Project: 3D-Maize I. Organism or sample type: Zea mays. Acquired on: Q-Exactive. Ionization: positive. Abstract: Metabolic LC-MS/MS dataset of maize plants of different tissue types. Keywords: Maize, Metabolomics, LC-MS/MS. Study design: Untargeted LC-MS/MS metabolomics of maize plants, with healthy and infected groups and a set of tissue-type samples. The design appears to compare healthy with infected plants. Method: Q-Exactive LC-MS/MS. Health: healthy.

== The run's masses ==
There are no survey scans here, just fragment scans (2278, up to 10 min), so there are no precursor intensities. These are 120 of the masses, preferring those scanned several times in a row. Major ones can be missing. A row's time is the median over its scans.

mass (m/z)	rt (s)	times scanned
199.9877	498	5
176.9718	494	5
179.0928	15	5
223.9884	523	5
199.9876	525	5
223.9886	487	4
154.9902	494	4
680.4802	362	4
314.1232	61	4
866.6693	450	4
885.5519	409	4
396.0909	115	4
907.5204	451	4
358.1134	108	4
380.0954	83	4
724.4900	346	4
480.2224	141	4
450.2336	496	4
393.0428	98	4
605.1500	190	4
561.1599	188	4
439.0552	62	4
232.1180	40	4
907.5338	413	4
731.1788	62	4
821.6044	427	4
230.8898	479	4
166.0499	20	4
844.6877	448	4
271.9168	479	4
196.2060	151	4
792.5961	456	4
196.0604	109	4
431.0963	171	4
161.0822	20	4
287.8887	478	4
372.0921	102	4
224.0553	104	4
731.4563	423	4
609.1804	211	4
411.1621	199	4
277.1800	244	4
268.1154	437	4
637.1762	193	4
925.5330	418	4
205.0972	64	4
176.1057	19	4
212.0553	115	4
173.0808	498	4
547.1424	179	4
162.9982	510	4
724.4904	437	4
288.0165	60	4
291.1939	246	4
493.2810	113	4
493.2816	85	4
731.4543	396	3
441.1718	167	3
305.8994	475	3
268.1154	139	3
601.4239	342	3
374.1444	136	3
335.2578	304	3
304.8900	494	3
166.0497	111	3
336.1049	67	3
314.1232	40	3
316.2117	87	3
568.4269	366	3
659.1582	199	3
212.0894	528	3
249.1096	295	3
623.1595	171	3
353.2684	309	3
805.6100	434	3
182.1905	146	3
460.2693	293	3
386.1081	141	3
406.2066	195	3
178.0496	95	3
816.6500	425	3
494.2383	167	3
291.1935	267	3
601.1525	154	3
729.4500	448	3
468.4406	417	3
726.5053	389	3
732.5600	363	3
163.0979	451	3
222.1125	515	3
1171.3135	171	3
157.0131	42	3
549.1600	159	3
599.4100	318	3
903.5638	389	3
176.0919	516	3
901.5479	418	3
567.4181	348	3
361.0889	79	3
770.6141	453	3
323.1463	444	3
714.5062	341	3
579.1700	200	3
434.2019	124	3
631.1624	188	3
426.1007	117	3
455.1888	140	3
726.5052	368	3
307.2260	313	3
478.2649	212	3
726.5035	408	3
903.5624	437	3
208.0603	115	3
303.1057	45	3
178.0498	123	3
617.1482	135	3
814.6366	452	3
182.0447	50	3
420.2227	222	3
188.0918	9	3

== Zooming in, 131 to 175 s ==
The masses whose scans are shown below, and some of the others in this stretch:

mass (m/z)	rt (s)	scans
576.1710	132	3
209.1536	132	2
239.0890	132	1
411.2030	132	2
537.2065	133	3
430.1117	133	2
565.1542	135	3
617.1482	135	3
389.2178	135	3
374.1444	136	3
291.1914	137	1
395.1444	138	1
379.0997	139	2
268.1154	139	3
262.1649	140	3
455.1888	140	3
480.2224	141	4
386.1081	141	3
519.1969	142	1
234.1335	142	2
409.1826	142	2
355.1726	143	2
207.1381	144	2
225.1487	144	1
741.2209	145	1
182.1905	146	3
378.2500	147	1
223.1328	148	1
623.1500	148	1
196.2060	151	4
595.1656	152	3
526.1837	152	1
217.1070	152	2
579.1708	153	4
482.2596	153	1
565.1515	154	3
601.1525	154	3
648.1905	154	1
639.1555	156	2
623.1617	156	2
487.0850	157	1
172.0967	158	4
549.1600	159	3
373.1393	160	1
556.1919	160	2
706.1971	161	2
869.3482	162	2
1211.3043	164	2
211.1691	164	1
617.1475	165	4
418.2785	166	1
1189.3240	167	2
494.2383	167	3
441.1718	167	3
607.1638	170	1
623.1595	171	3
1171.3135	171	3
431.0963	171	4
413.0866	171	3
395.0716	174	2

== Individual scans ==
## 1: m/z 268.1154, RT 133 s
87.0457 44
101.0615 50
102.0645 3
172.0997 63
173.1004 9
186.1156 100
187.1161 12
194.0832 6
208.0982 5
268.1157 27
Ion formula C11H19NNaO5+; adduct and structure open. This ion alone may not settle the call. Some main peaks are unassigned, so the spectrum may be mixed.

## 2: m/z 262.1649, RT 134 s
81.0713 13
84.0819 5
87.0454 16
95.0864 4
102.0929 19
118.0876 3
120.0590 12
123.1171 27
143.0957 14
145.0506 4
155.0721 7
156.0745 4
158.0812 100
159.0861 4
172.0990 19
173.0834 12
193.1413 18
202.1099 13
Tentative composition C12H24NO5+.

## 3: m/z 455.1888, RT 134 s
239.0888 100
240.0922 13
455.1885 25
Likely metal adduct ion.

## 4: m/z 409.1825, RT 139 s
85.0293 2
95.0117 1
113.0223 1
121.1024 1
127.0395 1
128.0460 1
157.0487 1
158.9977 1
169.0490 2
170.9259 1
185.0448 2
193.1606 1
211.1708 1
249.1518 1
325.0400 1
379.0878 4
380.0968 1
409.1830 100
Likely formula C19H30O8 ([M+Na]+, ion C19H30NaO8+).

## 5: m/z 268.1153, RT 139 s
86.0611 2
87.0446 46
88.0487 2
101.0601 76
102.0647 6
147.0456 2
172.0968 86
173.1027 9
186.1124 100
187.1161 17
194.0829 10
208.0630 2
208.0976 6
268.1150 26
Likely formula C11H19NO5 ([M+Na]+, ion C11H19NNaO5+). This ion alone may not settle the call.
Peak formulas, by exact mass:
- 268.1150: precursor
- 208.0976: C11H14NO3+
- 186.1124: C9H16NO3+ (C2H3NaO2 lost)
- 172.0968: C8H14NO3+ (C3H5NaO2 lost)
- 101.0601: C5H9O2+
- 87.0446: C4H7O2+

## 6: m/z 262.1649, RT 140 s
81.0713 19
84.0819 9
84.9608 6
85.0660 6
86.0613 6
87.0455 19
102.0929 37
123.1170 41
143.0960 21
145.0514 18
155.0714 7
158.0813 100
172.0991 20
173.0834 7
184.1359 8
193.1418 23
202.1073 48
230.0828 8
Tentative composition C12H24NO5+.
Peak formulas, by exact mass:
- 202.1073: C9H16NO4+ (C3H8O lost)
- 158.0813: C7H12NO3+
- 123.1170: C9H15+

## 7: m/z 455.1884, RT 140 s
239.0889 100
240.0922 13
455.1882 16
Likely metal adduct ion.

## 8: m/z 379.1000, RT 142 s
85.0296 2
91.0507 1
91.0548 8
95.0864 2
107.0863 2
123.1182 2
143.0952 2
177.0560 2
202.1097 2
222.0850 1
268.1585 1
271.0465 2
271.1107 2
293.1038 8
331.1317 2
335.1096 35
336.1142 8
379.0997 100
Tentatively O=C(O)CC(=O)OCC1OC(OCc2ccccc2)C(O)C(O)C1O or a related isomer (C16H20O9, [M+Na]+).
Peak formulas, by exact mass:
- 379.0997: precursor
- 335.1096: C15H20NaO7+ (CO2 lost)
- 293.1038: C15H17O6+ (CH3NaO3 lost)
- 271.0465: C11H11O8+
- 107.0863: C8H11+
- 95.0864: C7H11+
- 91.0548: C7H7+

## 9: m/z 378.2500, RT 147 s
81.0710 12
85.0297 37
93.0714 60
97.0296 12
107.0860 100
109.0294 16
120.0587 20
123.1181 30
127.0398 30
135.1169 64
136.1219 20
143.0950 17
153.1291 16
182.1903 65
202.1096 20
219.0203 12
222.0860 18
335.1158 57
Ion formula C18H36NO7+; adduct and structure open.

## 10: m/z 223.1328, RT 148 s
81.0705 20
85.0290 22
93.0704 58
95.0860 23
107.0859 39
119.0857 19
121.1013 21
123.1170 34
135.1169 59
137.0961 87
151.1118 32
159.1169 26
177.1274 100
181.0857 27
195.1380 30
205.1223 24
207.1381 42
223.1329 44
Ion formula C13H19O3+; adduct and structure open.
Peak formulas, by exact mass:
- 223.1329: precursor
- 205.1223: C13H17O2+ (H2O lost)
- 195.1380: C12H19O2+ (CO lost)
- 181.0857: C10H13O3+ (C3H6 lost)
- 177.1274: C12H17O+ (CH2O2 lost)
- 159.1169: C12H15+ (CH2O2 + H2O lost)
- 151.1118: C10H15O+ (C3H4O2 lost)
- 137.0961: C9H13O+ (C4H6O2 lost)
- 135.1169: C10H15+ (C3H4O3 lost)
- 123.1170: C9H15+
- 119.0857: C9H11+
- 107.0859: C8H11+
- 95.0860: C7H11+
- 93.0704: C7H9+
- 85.0290: C4H5O2+
- 81.0705: C6H9+

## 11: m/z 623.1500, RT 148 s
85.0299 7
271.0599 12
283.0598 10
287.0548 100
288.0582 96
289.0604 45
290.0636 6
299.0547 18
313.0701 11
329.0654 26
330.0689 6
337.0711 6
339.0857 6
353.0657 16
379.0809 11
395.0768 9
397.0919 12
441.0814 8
Tentative formulas, best first: C30H27N2O13+, score 0.17. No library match.

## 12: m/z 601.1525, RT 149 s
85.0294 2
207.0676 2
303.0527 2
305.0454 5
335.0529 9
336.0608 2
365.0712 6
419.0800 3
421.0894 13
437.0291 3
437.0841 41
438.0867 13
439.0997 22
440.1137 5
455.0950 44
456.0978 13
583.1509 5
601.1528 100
Vitexin-2''-O-rhamnoside, CC1OC(OC2C(c3c(O)cc(O)c4c(=O)cc(-c5ccc(O)cc5)oc34)OC(CO)C(O)C2O)C(O)C(O)C1O or a close isomer (C27H30O14, [M+Na]+). Likely class: Flavonoids.
Peak formulas, by exact mass:
- 601.1528: precursor
- 455.0950: C21H20NaO10+
- 439.0997: C21H20NaO9+
- 437.0841: C21H18NaO9+
- 421.0894: C21H18NaO8+
- 419.0800: C14H20NaO13+
- 335.0529: C17H12NaO6+
- 85.0294: C4H5O2+
Structure candidates for C27H30O14 [M+Na]+, most likely first:
- 0.33 Vitexin-2''-O-rhamnoside, CC1OC(OC2C(c3c(O)cc(O)c4c(=O)cc(-c5ccc(O)cc5)oc34)OC(CO)C(O)C2O)C(O)C(O)C1O
- 0.07 isovitexin 2''-O-rhamnoside, CC1OC(OC2C(c3c(O)cc4oc(-c5ccc(O)cc5)cc(=O)c4c3O)OC(CO)C(O)C2O)C(O)C(O)C1O
- 0.03 CC1OC(OC2C(O)C(CO)OC(c3c(O)cc4oc(-c5ccc(O)cc5)cc(=O)c4c3O)C2O)C(O)C(O)C1O
- 0.57 something else

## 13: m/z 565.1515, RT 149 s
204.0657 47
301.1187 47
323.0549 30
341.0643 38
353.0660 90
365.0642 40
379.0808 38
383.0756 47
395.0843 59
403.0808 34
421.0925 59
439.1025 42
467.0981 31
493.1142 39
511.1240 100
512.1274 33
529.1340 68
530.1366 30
Tentative composition C26H29O14+. A better scan would help confirm this.
Peak formulas, by exact mass:
- 529.1340: C26H25O12+ (2 H2O lost)
- 511.1240: C26H23O11+ (3 H2O lost)
- 493.1142: C26H21O10+
- 467.0981: C24H19O10+
- 439.1025: C23H19O9+
- 421.0925: C23H17O8+
- 403.0808: C23H15O7+
- 395.0843: C14H19O13+
- 383.0756: C20H15O8+
- 353.0660: C19H13O7+
- 341.0643: C18H13O7+
- 323.0549: C18H11O6+
Structure candidates for C26H28O14 [M+H]+, most likely first:
- 0.06 Schaftoside, O=c1cc(-c2ccc(O)cc2)oc2c(C3OCC(O)C(O)C3O)c(O)c(C3OC(CO)C(O)C(O)C3O)c(O)c12
- 0.05 O=c1c(C2OCC(O)C(O)C2O)c(-c2ccc(O)cc2)oc2cc(O)c(C3OC(CO)C(O)C(O)C3O)c(O)c12
- 0.04 O=c1c(C2OCC(O)C(O)C2O)c(-c2ccc(O)cc2)oc2c(C3OC(CO)C(O)C(O)C3O)c(O)cc(O)c12
- 0.04 Isoschaftoside, O=c1cc(-c2ccc(O)cc2)oc2c(C3OC(CO)C(O)C(O)C3O)c(O)c(C3OCC(O)C(O)C3O)c(O)c12
- 0.03 CC(O)C(O)C(O)C(=O)c1c(O)c(C2OC(CO)C(O)C(O)C2O)c(O)c2c(=O)cc(-c3ccc(O)cc3)oc12
- 0.78 something else

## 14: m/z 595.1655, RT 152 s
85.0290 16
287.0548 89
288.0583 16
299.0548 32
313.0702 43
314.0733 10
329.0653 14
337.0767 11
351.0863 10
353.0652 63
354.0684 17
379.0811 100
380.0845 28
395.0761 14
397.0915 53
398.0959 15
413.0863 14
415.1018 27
Ion formula C27H31O15+; adduct and structure open.
Peak formulas, by exact mass:
- 415.1018: C21H19O9+
- 413.0863: C21H17O9+
- 397.0915: C21H17O8+
- 353.0652: C19H13O7+
- 351.0863: C20H15O6+
- 337.0767: C12H17O11+
- 329.0653: C17H13O7+
- 313.0702: C17H13O6+
- 299.0548: C16H11O6+
- 287.0548: C15H11O6+
- 85.0290: C4H5O2+

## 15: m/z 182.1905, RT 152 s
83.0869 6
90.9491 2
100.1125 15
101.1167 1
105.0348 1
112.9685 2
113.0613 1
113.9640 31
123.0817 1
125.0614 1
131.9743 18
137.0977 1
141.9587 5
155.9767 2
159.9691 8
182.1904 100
Ion formula C12H24N+; adduct and structure open.

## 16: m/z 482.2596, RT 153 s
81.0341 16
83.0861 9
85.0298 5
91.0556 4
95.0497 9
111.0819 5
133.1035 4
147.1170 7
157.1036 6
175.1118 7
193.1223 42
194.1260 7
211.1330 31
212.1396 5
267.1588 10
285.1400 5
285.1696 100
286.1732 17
Likely formula C21H36O11 ([M+NH4]+, ion C21H40NO11+).
Peak formulas, by exact mass:
- 285.1696: C15H25O5+
- 211.1330: C12H19O3+
- 193.1223: C12H17O2+
- 175.1118: C12H15O+
- 147.1170: C11H15+
- 95.0497: C6H7O+
- 83.0861: C6H11+
- 81.0341: C5H5O+

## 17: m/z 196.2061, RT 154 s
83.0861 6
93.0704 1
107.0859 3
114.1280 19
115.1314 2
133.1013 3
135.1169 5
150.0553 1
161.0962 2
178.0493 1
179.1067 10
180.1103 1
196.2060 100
[M+H]+ of C13H25N; best candidate, uncertain: N,N-Dicyclohexylmethylamine, CN(C1CCCCC1)C1CCCCC1. A better scan would help confirm this.
Peak formulas, by exact mass:
- 196.2060: precursor
- 114.1280: C7H16N+ (C6H10 lost)
- 107.0859: C8H11+
- 83.0861: C6H11+
Structure candidates for C13H25N [M+H]+, most likely first:
- 0.61 N,N-Dicyclohexylmethylamine, CN(C1CCCCC1)C1CCCCC1
- 0.09 N-hept-6-enylcyclohexanamine, C=CCCCCCNC1CCCCC1
- 0.30 something else

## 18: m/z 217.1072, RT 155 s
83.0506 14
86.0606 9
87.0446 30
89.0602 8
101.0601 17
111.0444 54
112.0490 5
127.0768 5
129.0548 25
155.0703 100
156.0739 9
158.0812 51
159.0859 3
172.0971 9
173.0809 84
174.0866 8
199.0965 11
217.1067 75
Tentatively Lactone G (AA-DEG), O=C1CCCCC(=O)OCCOCCO1 or a related isomer (C10H16O5, [M+H]+).
Peak formulas, by exact mass:
- 217.1067: precursor
- 199.0965: C10H15O4+ (H2O lost)
- 173.0809: C8H13O4+ (C2H4O lost)
- 155.0703: C8H11O3+ (C2H6O2 lost)
- 129.0548: C6H9O3+ (C4H8O2 lost)
- 111.0444: C6H7O2+
- 101.0601: C5H9O2+
- 89.0602: C4H9O2+
- 87.0446: C4H7O2+
Structure candidates for C10H16O5 [M+H]+, most likely first:
- 0.31 Lactone G (AA-DEG), O=C1CCCCC(=O)OCCOCCO1
- 0.69 something else

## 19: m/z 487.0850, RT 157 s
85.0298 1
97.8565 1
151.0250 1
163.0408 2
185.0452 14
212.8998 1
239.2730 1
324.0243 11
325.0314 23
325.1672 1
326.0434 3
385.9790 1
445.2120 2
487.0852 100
Hyperoside, O=c1c(OC2OC(CO)C(O)C(O)C2O)c(-c2ccc(O)c(O)c2)oc2cc(O)cc(O)c12 or a close isomer (C21H20O12, [M+Na]+).
Peak formulas, by exact mass:
- 487.0852: precursor
- 326.0434: C17H10O7+•
- 325.0314: C15H10NaO7+
- 324.0243: C15H9NaO7+•
- 185.0452: C8H9O5+
Structure candidates for C21H20O12 [M+Na]+, most likely first:
- 0.30 Hyperoside, O=c1c(OC2OC(CO)C(O)C(O)C2O)c(-c2ccc(O)c(O)c2)oc2cc(O)cc(O)c12
- 0.09 Isoquercitroside, O=c1c(OC2OC(C(O)CO)C(O)C2O)c(-c2ccc(O)c(O)c2)oc2cc(O)cc(O)c12
- 0.03 O=c1c(OC2OC(CO)C(O)C(O)C2O)c(-c2cc(O)cc(O)c2)oc2cc(O)cc(O)c12
- 0.58 something else

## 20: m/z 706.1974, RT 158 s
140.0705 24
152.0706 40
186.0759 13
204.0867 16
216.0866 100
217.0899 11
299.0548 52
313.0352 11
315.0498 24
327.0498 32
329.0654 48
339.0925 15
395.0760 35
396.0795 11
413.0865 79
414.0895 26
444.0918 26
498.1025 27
Tentative composition C32H36NO17+.
Peak formulas, by exact mass:
- 498.1025: C24H20NO11+
- 444.0918: C21H18NO10+
- 413.0865: C21H17O9+
- 395.0760: C21H15O8+
- 339.0925: C12H19O11+
- 329.0654: C17H13O7+
- 327.0498: C17H11O7+
- 315.0498: C16H11O7+
- 313.0352: C16H9O7+
- 299.0548: C16H11O6+
- 216.0866: C9H14NO5+
- 204.0867: C8H14NO5+
- 186.0759: C8H12NO4+
- 152.0706: C8H10NO2+
- 140.0705: C7H10NO2+

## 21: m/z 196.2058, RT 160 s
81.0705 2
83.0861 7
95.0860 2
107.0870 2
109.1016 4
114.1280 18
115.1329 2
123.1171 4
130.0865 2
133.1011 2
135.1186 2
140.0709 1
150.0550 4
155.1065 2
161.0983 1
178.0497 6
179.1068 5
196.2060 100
[M+H]+ of C13H25N; best candidate, uncertain: N,N-Dicyclohexylmethylamine, CN(C1CCCCC1)C1CCCCC1.
Peak formulas, by exact mass:
- 196.2060: precursor
- 123.1171: C9H15+ (C4H11N lost)
- 114.1280: C7H16N+ (C6H10 lost)
- 109.1016: C8H13+ (C5H13N lost)
- 95.0860: C7H11+
- 83.0861: C6H11+
- 81.0705: C6H9+
Structure candidates for C13H25N [M+H]+, most likely first:
- 0.52 N,N-Dicyclohexylmethylamine, CN(C1CCCCC1)C1CCCCC1
- 0.03 CCC=CCCCNC1CCCCC1 (in silico)
- 0.45 something else

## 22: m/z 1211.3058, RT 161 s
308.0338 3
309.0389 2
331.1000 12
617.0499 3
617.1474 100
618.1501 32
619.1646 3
Ion formula C54H60NaO30+; adduct and structure open. Some main peaks are unassigned, so the spectrum may be mixed.

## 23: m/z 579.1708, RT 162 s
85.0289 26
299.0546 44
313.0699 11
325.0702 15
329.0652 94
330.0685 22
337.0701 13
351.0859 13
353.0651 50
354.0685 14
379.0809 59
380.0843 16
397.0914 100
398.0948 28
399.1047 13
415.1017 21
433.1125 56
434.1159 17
This mass peaks at the same time as that of scan 12, and the two masses fit one molecule, C27H30O14, as [M+Na]+ there and [M+H]+ here. Without that clue: Tentatively CC1OC(OC2C(c3c(O)cc4oc(-c5ccc(O)c(O)c5)cc(=O)c4c3O)OC(C)C(O)C2O)C(O)C(O)C1O or a related isomer (C27H30O14, [M+H]+).
Peak formulas, by exact mass:
- 433.1125: C21H21O10+
- 415.1017: C21H19O9+
- 397.0914: C21H17O8+
- 353.0651: C19H13O7+
- 351.0859: C20H15O6+
- 337.0701: C19H13O6+
- 329.0652: C17H13O7+
- 325.0702: C18H13O6+
- 313.0699: C17H13O6+
- 299.0546: C16H11O6+
- 85.0289: C4H5O2+
Structure candidates for C27H30O14 [M+H]+, most likely first:
- 0.10 CC1OC(OC2C(c3c(O)cc4oc(-c5ccc(O)c(O)c5)cc(=O)c4c3O)OC(C)C(O)C2O)C(O)C(O)C1O
- 0.90 something else

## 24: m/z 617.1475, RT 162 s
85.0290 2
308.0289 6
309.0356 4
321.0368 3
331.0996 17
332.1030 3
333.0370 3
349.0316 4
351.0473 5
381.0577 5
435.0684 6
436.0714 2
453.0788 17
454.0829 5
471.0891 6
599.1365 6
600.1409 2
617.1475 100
Likely 2''-O-rhamnosylisoorietin, CC1OC(OC2C(c3c(O)cc4oc(-c5ccc(O)c(O)c5)cc(=O)c4c3O)OC(CO)C(O)C2O)C(O)C(O)C1O or a close isomer (C27H30O15, [M+Na]+).
Peak formulas, by exact mass:
- 617.1475: precursor
- 599.1365: C27H28NaO14+ (H2O lost)
- 471.0891: C21H20NaO11+
- 453.0788: C21H18NaO10+
- 435.0684: C21H16NaO9+
- 381.0577: C18H14NaO8+
- 351.0473: C17H12NaO7+
- 349.0316: C17H10NaO7+
- 333.0370: C17H10NaO6+
- 331.0996: C12H20NaO9+
- 321.0368: C16H10NaO6+
- 308.0289: C15H9NaO6+•
- 85.0290: C4H5O2+

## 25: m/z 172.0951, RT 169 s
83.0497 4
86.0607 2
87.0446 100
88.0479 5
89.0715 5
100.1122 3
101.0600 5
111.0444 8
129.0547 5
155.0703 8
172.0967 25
Tentative composition C8H14NO3+.
Peak formulas, by exact mass:
- 172.0967: precursor
- 155.0703: C8H11O3+ (NH3 lost)
- 129.0547: C6H9O3+ (C2H5N lost)
- 111.0444: C6H7O2+ (C2H7NO lost)
- 101.0600: C5H9O2+ (C3H5NO lost)
- 87.0446: C4H7O2+ (C4H7NO lost)

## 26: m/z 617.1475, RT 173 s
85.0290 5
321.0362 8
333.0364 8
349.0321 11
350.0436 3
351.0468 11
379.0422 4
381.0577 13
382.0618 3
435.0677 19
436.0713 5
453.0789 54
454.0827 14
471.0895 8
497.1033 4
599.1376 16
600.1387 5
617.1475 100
Likely 2''-O-rhamnosylisoorietin, CC1OC(OC2C(c3c(O)cc4oc(-c5ccc(O)c(O)c5)cc(=O)c4c3O)OC(CO)C(O)C2O)C(O)C(O)C1O or a close isomer (C27H30O15, [M+Na]+).
Peak formulas, by exact mass:
- 617.1475: precursor
- 599.1376: C27H28NaO14+ (H2O lost)
- 471.0895: C21H20NaO11+
- 453.0789: C21H18NaO10+
- 435.0677: C21H16NaO9+
- 381.0577: C18H14NaO8+
- 379.0422: C18H12NaO8+
- 351.0468: C17H12NaO7+
- 349.0321: C17H10NaO7+
- 333.0364: C17H10NaO6+
- 321.0362: C16H10NaO6+
- 85.0290: C4H5O2+
Structure candidates for C27H30O15 [M+Na]+, most likely first:
- 0.33 2''-O-rhamnosylisoorietin, CC1OC(OC2C(c3c(O)cc4oc(-c5ccc(O)c(O)c5)cc(=O)c4c3O)OC(CO)C(O)C2O)C(O)C(O)C1O
- 0.04 Orientin 2''-O-rhamnoside, CC1OC(OC2C(c3c(O)cc(O)c4c(=O)cc(-c5ccc(O)c(O)c5)oc34)OC(CO)C(O)C2O)C(O)C(O)C1O
- 0.63 something else

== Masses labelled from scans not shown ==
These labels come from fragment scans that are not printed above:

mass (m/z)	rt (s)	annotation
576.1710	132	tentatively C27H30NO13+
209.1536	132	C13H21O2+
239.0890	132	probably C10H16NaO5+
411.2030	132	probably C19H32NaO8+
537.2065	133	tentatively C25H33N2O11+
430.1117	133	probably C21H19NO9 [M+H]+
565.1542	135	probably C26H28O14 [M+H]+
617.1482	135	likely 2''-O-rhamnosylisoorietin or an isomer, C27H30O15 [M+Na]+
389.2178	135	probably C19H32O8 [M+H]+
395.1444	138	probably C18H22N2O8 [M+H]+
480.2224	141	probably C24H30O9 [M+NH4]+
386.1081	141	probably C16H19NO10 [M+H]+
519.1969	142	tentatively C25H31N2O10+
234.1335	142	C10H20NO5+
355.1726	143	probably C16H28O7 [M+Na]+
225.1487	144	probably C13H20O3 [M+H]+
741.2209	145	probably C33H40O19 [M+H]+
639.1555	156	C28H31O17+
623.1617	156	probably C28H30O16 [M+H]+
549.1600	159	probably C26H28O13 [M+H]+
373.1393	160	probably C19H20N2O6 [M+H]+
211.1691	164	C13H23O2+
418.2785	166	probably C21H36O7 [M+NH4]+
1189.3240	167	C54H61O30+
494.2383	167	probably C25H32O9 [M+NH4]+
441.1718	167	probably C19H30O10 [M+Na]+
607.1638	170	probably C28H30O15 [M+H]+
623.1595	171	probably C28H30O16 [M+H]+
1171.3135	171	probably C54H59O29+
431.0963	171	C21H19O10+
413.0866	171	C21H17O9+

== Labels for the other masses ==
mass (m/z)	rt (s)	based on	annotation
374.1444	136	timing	probably [M+NH4]+ of the molecule that gives 379.0997 (tentatively O=C(O)CC(=O)OCC1OC(OCc2ccccc2)C(O)C(O)C1O or an isomer)
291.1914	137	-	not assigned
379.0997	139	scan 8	tentatively O=C(O)CC(=O)OCC1OC(OCc2ccccc2)C(O)C(O)C1O or an isomer, C16H20O9 [M+Na]+
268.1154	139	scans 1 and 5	probably C11H19NO5 [M+Na]+
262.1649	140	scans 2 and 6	tentatively C12H24NO5+
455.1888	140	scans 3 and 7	probably a metal adduct ion
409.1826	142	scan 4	probably C19H30O8 [M+Na]+
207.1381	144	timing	probably [M+H-H2O]+ of the molecule that gives 225.1487 (C13H20O3)
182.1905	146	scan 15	probably C12H24N+
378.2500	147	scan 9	probably C18H36NO7+
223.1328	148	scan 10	C13H19O3+
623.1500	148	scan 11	not assigned
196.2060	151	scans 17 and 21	tentatively N,N-Dicyclohexylmethylamine, C13H25N [M+H]+, usually a lab contaminant
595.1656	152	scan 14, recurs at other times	C27H31O15+ (perhaps background, or a peak's tail)
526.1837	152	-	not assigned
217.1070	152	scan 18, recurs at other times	tentatively Lactone G (AA-DEG) or an isomer, C10H16O5 [M+H]+, usually a lab contaminant (perhaps background, or a peak's tail)
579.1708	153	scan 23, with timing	tentatively CC1OC(OC2C(c3c(O)cc4oc(-c5ccc(O)c(O)c5)cc(=O)c4c3O)OC(C)C(O)C2O)C(O)C(O)C1O or an isomer, C27H30O14 [M+H]+, though it may just be [M+H]+ of the molecule that gives 601.1525 (Vitexin-2''-O-rhamnoside or an isomer)
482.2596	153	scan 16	probably C21H36O11 [M+NH4]+
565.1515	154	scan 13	tentatively C26H29O14+
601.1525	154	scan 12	Vitexin-2''-O-rhamnoside or an isomer, C27H30O14 [M+Na]+
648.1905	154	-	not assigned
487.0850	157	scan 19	Hyperoside or an isomer, C21H20O12 [M+Na]+
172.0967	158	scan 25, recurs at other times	tentatively C8H14NO3+ (perhaps background, or a peak's tail)
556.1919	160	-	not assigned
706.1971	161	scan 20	tentatively C32H36NO17+
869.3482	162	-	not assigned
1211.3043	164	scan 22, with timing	probably [2M+Na]+ of the molecule that gives 617.1475 (likely 2''-O-rhamnosylisoorietin or an isomer)
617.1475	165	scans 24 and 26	likely 2''-O-rhamnosylisoorietin or an isomer, C27H30O15 [M+Na]+
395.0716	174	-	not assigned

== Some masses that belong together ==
- At 139 s, 2 masses probably come from one molecule, tentatively O=C(O)CC(=O)OCC1OC(OCc2ccccc2)C(O)C(O)C1O or an isomer (C16H20O9): 379.0997 [M+Na]+ and 374.1444 [M+NH4]+.
- At 144 s, 2 masses probably come from one molecule, C13H20O3: 225.1487 [M+H]+ and 207.1381 [M+H-H2O]+.
- At 165 s, 2 masses probably come from one molecule, likely 2''-O-rhamnosylisoorietin or an isomer (C27H30O15): 617.1475 [M+Na]+ and 1211.3043 [2M+Na]+.